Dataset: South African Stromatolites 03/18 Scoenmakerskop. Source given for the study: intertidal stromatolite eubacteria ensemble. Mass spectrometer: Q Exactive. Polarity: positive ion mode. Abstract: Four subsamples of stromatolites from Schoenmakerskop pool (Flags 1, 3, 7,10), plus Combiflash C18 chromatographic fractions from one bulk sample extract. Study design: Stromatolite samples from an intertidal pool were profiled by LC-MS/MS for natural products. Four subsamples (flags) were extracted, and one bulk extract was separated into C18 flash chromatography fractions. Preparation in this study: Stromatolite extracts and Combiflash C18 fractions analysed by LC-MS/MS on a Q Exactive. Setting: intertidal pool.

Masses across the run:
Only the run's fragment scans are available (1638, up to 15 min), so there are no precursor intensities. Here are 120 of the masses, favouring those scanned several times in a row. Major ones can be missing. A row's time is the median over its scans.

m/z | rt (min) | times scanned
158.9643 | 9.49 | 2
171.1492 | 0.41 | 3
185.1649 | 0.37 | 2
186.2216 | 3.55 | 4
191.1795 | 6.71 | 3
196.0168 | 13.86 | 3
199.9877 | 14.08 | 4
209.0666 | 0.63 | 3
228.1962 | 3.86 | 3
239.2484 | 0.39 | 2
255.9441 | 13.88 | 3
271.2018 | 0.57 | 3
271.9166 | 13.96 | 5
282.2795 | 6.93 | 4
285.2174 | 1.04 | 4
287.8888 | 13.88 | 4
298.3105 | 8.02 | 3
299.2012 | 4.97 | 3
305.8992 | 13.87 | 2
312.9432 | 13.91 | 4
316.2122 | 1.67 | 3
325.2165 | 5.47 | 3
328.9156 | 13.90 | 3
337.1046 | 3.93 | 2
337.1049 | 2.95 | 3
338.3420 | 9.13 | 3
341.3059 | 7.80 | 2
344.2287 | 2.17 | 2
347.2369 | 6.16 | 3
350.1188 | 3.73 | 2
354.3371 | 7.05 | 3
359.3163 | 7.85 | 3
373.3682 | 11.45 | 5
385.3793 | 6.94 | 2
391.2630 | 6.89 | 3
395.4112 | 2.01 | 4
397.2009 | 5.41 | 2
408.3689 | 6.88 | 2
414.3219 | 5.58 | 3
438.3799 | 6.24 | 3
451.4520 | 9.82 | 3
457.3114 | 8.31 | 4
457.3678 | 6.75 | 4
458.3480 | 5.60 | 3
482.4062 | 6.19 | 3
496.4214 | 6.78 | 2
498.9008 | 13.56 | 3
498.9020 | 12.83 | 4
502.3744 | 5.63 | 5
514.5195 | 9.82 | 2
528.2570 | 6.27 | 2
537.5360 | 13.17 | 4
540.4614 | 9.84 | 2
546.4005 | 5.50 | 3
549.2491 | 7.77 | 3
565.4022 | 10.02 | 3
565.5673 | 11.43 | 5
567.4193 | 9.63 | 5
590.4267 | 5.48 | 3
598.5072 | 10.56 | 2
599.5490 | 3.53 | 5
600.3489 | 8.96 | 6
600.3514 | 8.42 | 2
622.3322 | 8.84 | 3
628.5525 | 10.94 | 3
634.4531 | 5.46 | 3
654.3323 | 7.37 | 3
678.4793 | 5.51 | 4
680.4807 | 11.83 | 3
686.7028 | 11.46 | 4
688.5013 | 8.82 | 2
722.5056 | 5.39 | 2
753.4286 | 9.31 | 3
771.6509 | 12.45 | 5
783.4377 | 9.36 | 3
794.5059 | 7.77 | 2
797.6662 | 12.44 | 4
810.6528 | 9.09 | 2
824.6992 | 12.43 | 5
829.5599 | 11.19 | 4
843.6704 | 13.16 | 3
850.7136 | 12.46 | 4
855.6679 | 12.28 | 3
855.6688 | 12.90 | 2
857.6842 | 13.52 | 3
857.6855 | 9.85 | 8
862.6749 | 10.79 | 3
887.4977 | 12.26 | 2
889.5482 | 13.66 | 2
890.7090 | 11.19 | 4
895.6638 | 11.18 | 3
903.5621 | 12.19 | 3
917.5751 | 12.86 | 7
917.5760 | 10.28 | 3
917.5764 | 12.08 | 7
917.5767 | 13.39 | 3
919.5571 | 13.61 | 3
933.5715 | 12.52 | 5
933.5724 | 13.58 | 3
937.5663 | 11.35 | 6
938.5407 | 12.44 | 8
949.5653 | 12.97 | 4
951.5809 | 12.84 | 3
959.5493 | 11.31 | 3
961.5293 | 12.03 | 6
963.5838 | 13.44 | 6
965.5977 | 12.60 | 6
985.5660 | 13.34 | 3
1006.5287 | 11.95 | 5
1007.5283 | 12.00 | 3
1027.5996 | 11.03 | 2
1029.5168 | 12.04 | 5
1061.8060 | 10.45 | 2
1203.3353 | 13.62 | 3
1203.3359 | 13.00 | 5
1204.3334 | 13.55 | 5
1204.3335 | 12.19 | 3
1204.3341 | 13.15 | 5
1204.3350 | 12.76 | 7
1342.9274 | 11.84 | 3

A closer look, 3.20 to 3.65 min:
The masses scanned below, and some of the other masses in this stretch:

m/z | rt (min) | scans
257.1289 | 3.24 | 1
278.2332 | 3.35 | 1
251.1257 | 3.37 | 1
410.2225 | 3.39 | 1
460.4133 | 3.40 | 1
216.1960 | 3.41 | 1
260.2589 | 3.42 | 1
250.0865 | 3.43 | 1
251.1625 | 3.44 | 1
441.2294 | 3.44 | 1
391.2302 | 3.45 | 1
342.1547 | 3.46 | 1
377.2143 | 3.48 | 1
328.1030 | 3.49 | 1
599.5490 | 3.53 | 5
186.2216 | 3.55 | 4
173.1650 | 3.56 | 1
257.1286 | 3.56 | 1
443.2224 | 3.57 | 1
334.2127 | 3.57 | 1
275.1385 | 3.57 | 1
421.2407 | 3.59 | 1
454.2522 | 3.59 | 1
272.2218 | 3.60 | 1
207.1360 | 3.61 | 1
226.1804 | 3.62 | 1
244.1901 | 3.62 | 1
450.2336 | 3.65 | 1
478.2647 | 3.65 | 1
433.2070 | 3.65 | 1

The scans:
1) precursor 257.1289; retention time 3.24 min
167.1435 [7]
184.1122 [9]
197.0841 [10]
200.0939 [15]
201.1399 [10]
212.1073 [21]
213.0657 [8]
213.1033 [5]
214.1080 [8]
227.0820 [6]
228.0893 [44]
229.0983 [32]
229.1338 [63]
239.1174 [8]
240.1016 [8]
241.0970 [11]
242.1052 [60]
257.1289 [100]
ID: Ion formula C15H17N2O2+; adduct and structure open.

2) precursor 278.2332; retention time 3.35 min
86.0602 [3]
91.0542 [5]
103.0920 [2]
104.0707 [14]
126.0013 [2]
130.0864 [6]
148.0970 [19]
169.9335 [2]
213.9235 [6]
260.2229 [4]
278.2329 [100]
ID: Ion C14H32NO4+, likely [M+H]+ of C14H31NO4; structure open.
Ranked candidates for C14H31NO4 [M+H]+:
- 3-[(2-hydroxy-3-octoxypropyl)amino]propane-1,2-diol, CCCCCCCCOCC(O)CNCC(O)CO, p=0.06
- 2-[(2-hydroxy-3-octoxypropyl)amino]propane-1,3-diol, CCCCCCCCOCC(O)CNC(CO)CO, p=0.05
- something else, p=0.89

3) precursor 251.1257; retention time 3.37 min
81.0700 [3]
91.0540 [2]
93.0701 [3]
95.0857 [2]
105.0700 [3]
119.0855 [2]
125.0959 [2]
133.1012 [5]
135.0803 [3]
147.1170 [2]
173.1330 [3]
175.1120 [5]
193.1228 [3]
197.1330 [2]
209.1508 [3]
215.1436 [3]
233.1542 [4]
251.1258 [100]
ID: Ion C12H20NaO4+, likely [M+Na]+ of C12H20O4; structure open. This ion alone may not settle the call.

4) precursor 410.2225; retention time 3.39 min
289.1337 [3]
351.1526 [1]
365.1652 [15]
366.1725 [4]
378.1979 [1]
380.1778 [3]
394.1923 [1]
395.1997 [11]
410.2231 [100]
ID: Mass differences fit C2H7N to 365.1652. Ion formula probably C27H28N3O+.

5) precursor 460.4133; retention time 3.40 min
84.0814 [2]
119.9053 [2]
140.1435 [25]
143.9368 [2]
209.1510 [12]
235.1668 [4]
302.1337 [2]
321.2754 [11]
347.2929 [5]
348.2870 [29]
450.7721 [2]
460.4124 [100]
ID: Low-mass fragments fit 140.1435 C9H18N+, 84.0814 C5H10N+.

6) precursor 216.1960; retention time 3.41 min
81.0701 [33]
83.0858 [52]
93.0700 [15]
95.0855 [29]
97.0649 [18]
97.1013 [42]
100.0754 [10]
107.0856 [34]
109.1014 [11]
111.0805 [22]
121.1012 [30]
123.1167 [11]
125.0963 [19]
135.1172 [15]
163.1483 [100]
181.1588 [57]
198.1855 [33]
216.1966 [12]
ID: Ion formula C12H26NO2+; adduct and structure open.

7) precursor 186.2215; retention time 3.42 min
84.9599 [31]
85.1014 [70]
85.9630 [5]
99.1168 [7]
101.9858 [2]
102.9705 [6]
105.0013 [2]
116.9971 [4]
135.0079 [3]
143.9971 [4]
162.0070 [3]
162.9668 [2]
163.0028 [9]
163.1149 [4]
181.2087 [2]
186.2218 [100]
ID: Ion formula C12H28N+; adduct and structure open.

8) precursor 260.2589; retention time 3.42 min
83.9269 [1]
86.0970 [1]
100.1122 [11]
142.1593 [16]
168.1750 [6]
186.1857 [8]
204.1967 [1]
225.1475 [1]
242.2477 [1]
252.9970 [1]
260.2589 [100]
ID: Ion C15H34NO2+, likely [M+H]+ of C15H33NO2; structure open.
Ranked candidates for C15H33NO2 [M+H]+:
- 1-butoxy-3-(dibutylamino)propan-2-ol, CCCCOCC(O)CN(CCCC)CCCC, p=0.45
- something else, p=0.55

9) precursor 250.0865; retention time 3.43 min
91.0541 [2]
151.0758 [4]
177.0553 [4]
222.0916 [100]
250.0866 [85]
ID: Ion formula C16H12NO2+; adduct and structure open.
Ranked candidates for C16H11NO2 [M+H]+:
- 6-pyridin-4-yloxynaphthalene-1-carbaldehyde, O=Cc1cccc2cc(Oc3ccncc3)ccc12, p=0.14
- 4-(Phenylamino)naphthalene-1,2-dione, O=C1C=C(Nc2ccccc2)c2ccccc2C1=O, p=0.05
- something else, p=0.81

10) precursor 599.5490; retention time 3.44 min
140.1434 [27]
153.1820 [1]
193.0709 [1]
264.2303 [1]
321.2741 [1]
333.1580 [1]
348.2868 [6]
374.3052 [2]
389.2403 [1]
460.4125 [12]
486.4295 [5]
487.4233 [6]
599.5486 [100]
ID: Ion C35H67N8+, likely [M+H]+ of C35H66N8; structure open. Class: Organonitrogen compounds.
Ranked candidates for C35H66N8 [M+H]+:
- CC(C)(C)CC(C)(C)Nc1nc2nc(n1)N(C1CC(C)(C)NC(C)(C)C1)CCCCCCN2C1CC(C)(C)NC(C)(C)C1, p=0.25
- Cc1nc(NC2CCCCC2)nc(N(CCCCCCN(C)C2CC(C)(C)NC(C)(C)C2)C2CC(C)(C)NC(C)(C)C2)n1, p=0.06
- something else, p=0.69

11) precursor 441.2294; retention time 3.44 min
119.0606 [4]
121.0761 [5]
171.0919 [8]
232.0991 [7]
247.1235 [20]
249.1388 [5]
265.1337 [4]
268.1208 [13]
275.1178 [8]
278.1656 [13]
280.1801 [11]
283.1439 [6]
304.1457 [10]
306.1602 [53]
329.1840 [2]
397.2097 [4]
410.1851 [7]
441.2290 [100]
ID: Ion formula probably C27H29N4O2+.

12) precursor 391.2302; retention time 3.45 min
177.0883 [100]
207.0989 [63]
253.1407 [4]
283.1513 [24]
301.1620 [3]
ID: Putatively Hexa(methoxymethyl)melamine (C15H30N6O6, [M+H]+): COCN(COC)c1nc(N(COC)COC)nc(N(COC)COC)n1

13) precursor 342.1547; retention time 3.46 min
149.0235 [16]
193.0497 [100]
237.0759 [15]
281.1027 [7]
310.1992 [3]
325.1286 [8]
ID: Ion C16H24NO7+, likely [M+NH4]+ of C16H20O7; structure open.
Ranked candidates for C16H20O7 [M+NH4]+:
- O=C1OCCOCCOCCOCCOC(=O)c2cccc1c2, p=0.27
- O=C1OCCOCCOCCOCCOC(=O)c2ccccc21, p=0.08
- O=C1OCCOCCOCCOCCOC(=O)c2ccc1cc2, p=0.04
- something else, p=0.61

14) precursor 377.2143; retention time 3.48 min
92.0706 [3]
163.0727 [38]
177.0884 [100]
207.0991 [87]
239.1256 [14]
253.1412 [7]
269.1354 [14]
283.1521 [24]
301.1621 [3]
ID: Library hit: COCN(CO)c1nc(N(COC)COC)nc(N(COC)COC)n1; C14H28N6O6; [M+H]+.

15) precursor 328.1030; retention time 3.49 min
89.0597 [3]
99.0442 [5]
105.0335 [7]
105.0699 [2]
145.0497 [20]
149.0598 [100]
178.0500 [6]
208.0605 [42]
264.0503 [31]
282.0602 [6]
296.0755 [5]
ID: Ion formula probably C14H18NO8+.
Ranked candidates for C14H17NO8 [M+H]+:
- dimethyl 2-[4-(dimethoxymethyl)-2-nitrophenyl]propanedioate, COC(=O)C(C(=O)OC)c1ccc(C(OC)OC)cc1[N+](=O)[O-], p=0.11
- something else, p=0.89

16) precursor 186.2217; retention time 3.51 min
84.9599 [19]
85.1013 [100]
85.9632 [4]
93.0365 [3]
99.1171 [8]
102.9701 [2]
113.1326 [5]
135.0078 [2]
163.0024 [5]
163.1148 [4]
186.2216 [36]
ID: Ion formula C12H28N+; adduct and structure open. Class: Organonitrogen compounds.

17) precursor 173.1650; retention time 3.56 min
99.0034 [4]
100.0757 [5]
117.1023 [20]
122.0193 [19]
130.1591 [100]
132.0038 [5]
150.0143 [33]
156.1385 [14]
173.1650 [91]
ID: Mass differences fit NH3 to 156.1385, HNCO to 130.1591, C4H8 to 117.1023. Tentatively 1,1-dibutylurea, CCCCN(CCCC)C(N)=O (C9H20N2O, [M+H]+).
Ranked candidates for C9H20N2O [M+H]+:
- 1,1-dibutylurea, CCCCN(CCCC)C(N)=O, p=0.52
- something else, p=0.48

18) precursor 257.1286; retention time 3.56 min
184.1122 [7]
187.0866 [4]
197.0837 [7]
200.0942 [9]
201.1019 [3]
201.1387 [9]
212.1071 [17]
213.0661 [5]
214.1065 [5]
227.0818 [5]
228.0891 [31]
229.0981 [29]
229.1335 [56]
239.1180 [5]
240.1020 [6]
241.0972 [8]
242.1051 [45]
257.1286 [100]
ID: Ion formula C15H17N2O2+; adduct and structure open.

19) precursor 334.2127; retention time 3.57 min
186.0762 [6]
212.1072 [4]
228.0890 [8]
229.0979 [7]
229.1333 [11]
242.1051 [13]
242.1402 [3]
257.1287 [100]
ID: Ion formula probably C18H28N3O3+.

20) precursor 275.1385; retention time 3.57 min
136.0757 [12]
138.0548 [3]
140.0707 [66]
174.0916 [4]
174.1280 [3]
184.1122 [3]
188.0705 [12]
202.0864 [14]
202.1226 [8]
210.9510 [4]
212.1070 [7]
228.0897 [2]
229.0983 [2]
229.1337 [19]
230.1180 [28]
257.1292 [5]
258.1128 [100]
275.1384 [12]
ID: Ion formula C15H19N2O3+; adduct and structure open.

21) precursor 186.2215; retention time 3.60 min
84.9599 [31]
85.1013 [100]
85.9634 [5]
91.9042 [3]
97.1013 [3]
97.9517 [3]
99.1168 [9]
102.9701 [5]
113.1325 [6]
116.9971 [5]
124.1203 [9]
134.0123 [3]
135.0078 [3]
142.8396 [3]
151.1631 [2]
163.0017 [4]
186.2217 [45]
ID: Ion formula C12H28N+; adduct and structure open. Class: Organonitrogen compounds.

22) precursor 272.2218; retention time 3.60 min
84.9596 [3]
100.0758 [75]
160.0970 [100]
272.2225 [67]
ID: Ion C15H30NO3+, likely [M+H]+ of C15H29NO3; structure open.

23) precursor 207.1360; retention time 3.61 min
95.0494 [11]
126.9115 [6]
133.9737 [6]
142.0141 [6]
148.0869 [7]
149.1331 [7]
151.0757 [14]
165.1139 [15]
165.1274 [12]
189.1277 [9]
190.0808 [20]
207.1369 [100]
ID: Ion formula probably C11H20NaO2+.

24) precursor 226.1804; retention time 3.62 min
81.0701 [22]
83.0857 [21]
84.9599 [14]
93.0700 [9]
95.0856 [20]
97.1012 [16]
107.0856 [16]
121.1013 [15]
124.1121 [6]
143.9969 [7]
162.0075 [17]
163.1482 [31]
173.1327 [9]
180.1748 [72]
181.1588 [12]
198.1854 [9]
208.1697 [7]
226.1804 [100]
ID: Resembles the [M+H-H2O]+ spectrum of Brassylic acid (O=C(O)CCCCCCCCCCCC(=O)O, m/z 227.1642); the precursor differs by +HN -O. That gives C13H24NO2+. The scaffold is a hypothesis.

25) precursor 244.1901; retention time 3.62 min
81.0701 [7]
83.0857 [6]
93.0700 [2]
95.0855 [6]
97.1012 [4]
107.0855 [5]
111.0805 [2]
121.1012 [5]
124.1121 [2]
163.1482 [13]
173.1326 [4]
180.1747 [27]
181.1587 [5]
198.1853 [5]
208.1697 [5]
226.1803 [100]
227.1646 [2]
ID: Ion C13H26NO3+, likely [M+H]+ of C13H25NO3; structure open. Class: Fatty Acyls.
Ranked candidates for C13H25NO3 [M+H]+:
- 13-amino-13-oxotridecanoic acid, NC(=O)CCCCCCCCCCCC(=O)O (in silico), p=0.21
- something else, p=0.79

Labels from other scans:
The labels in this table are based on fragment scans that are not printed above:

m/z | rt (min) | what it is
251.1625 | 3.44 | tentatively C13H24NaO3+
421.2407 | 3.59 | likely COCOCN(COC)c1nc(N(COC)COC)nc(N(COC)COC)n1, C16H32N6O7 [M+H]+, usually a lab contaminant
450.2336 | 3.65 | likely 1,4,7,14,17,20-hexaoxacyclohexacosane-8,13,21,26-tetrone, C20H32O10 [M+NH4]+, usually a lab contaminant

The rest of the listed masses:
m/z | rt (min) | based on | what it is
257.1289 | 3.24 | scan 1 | C15H17N2O2+
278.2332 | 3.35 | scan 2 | probably C14H31NO4 [M+H]+
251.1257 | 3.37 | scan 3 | probably C12H20O4 [M+Na]+
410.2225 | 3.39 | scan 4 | tentatively C27H28N3O+
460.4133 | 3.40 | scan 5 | no label
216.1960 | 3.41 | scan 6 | C12H26NO2+
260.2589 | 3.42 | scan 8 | probably C15H33NO2 [M+H]+
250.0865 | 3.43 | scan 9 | C16H12NO2+
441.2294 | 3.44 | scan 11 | tentatively C27H29N4O2+
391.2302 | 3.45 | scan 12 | putatively Hexa(methoxymethyl)melamine, C15H30N6O6 [M+H]+, usually a lab contaminant
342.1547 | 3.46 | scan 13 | probably C16H20O7 [M+NH4]+
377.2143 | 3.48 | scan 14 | putatively COCN(CO)c1nc(N(COC)COC)nc(N(COC)COC)n1, C14H28N6O6 [M+H]+, usually a lab contaminant
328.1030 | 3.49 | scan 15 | tentatively C14H18NO8+
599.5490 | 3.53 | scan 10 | probably C35H66N8 [M+H]+
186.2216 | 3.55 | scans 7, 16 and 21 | C12H28N+
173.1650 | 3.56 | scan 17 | tentatively 1,1-dibutylurea, C9H20N2O [M+H]+
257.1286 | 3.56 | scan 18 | C15H17N2O2+
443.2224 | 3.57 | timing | probably [M+Na]+ of the molecule that gives 421.2407 (likely COCOCN(COC)c1nc(N(COC)COC)nc(N(COC)COC)n1), usually a lab contaminant
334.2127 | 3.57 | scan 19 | tentatively C18H28N3O3+
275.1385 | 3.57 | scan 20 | C15H19N2O3+
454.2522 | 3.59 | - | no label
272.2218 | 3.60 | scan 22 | probably C15H29NO3 [M+H]+
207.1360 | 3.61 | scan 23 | tentatively C11H20NaO2+
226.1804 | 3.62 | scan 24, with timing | probably [M+H-H2O]+ of the molecule that gives 244.1901 (C13H25NO3)
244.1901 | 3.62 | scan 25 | probably C13H25NO3 [M+H]+
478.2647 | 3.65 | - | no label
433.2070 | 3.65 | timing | probably [M+H]+ of the molecule that gives 450.2336 (C20H32O10), usually a lab contaminant

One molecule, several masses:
- At 3.59 min, 2 masses probably come from one molecule, likely COCOCN(COC)c1nc(N(COC)COC)nc(N(COC)COC)n1 (C16H32N6O7), usually a lab contaminant: 421.2407 [M+H]+ and 443.2224 [M+Na]+.
- At 3.62 min, 2 masses probably come from one molecule, C13H25NO3: 244.1901 [M+H]+ and 226.1804 [M+H-H2O]+.
- At 3.65 min, 2 masses probably come from one molecule, likely 1,4,7,14,17,20-hexaoxacyclohexacosane-8,13,21,26-tetrone (C20H32O10), usually a lab contaminant: 450.2336 [M+NH4]+ and 433.2070 [M+H]+.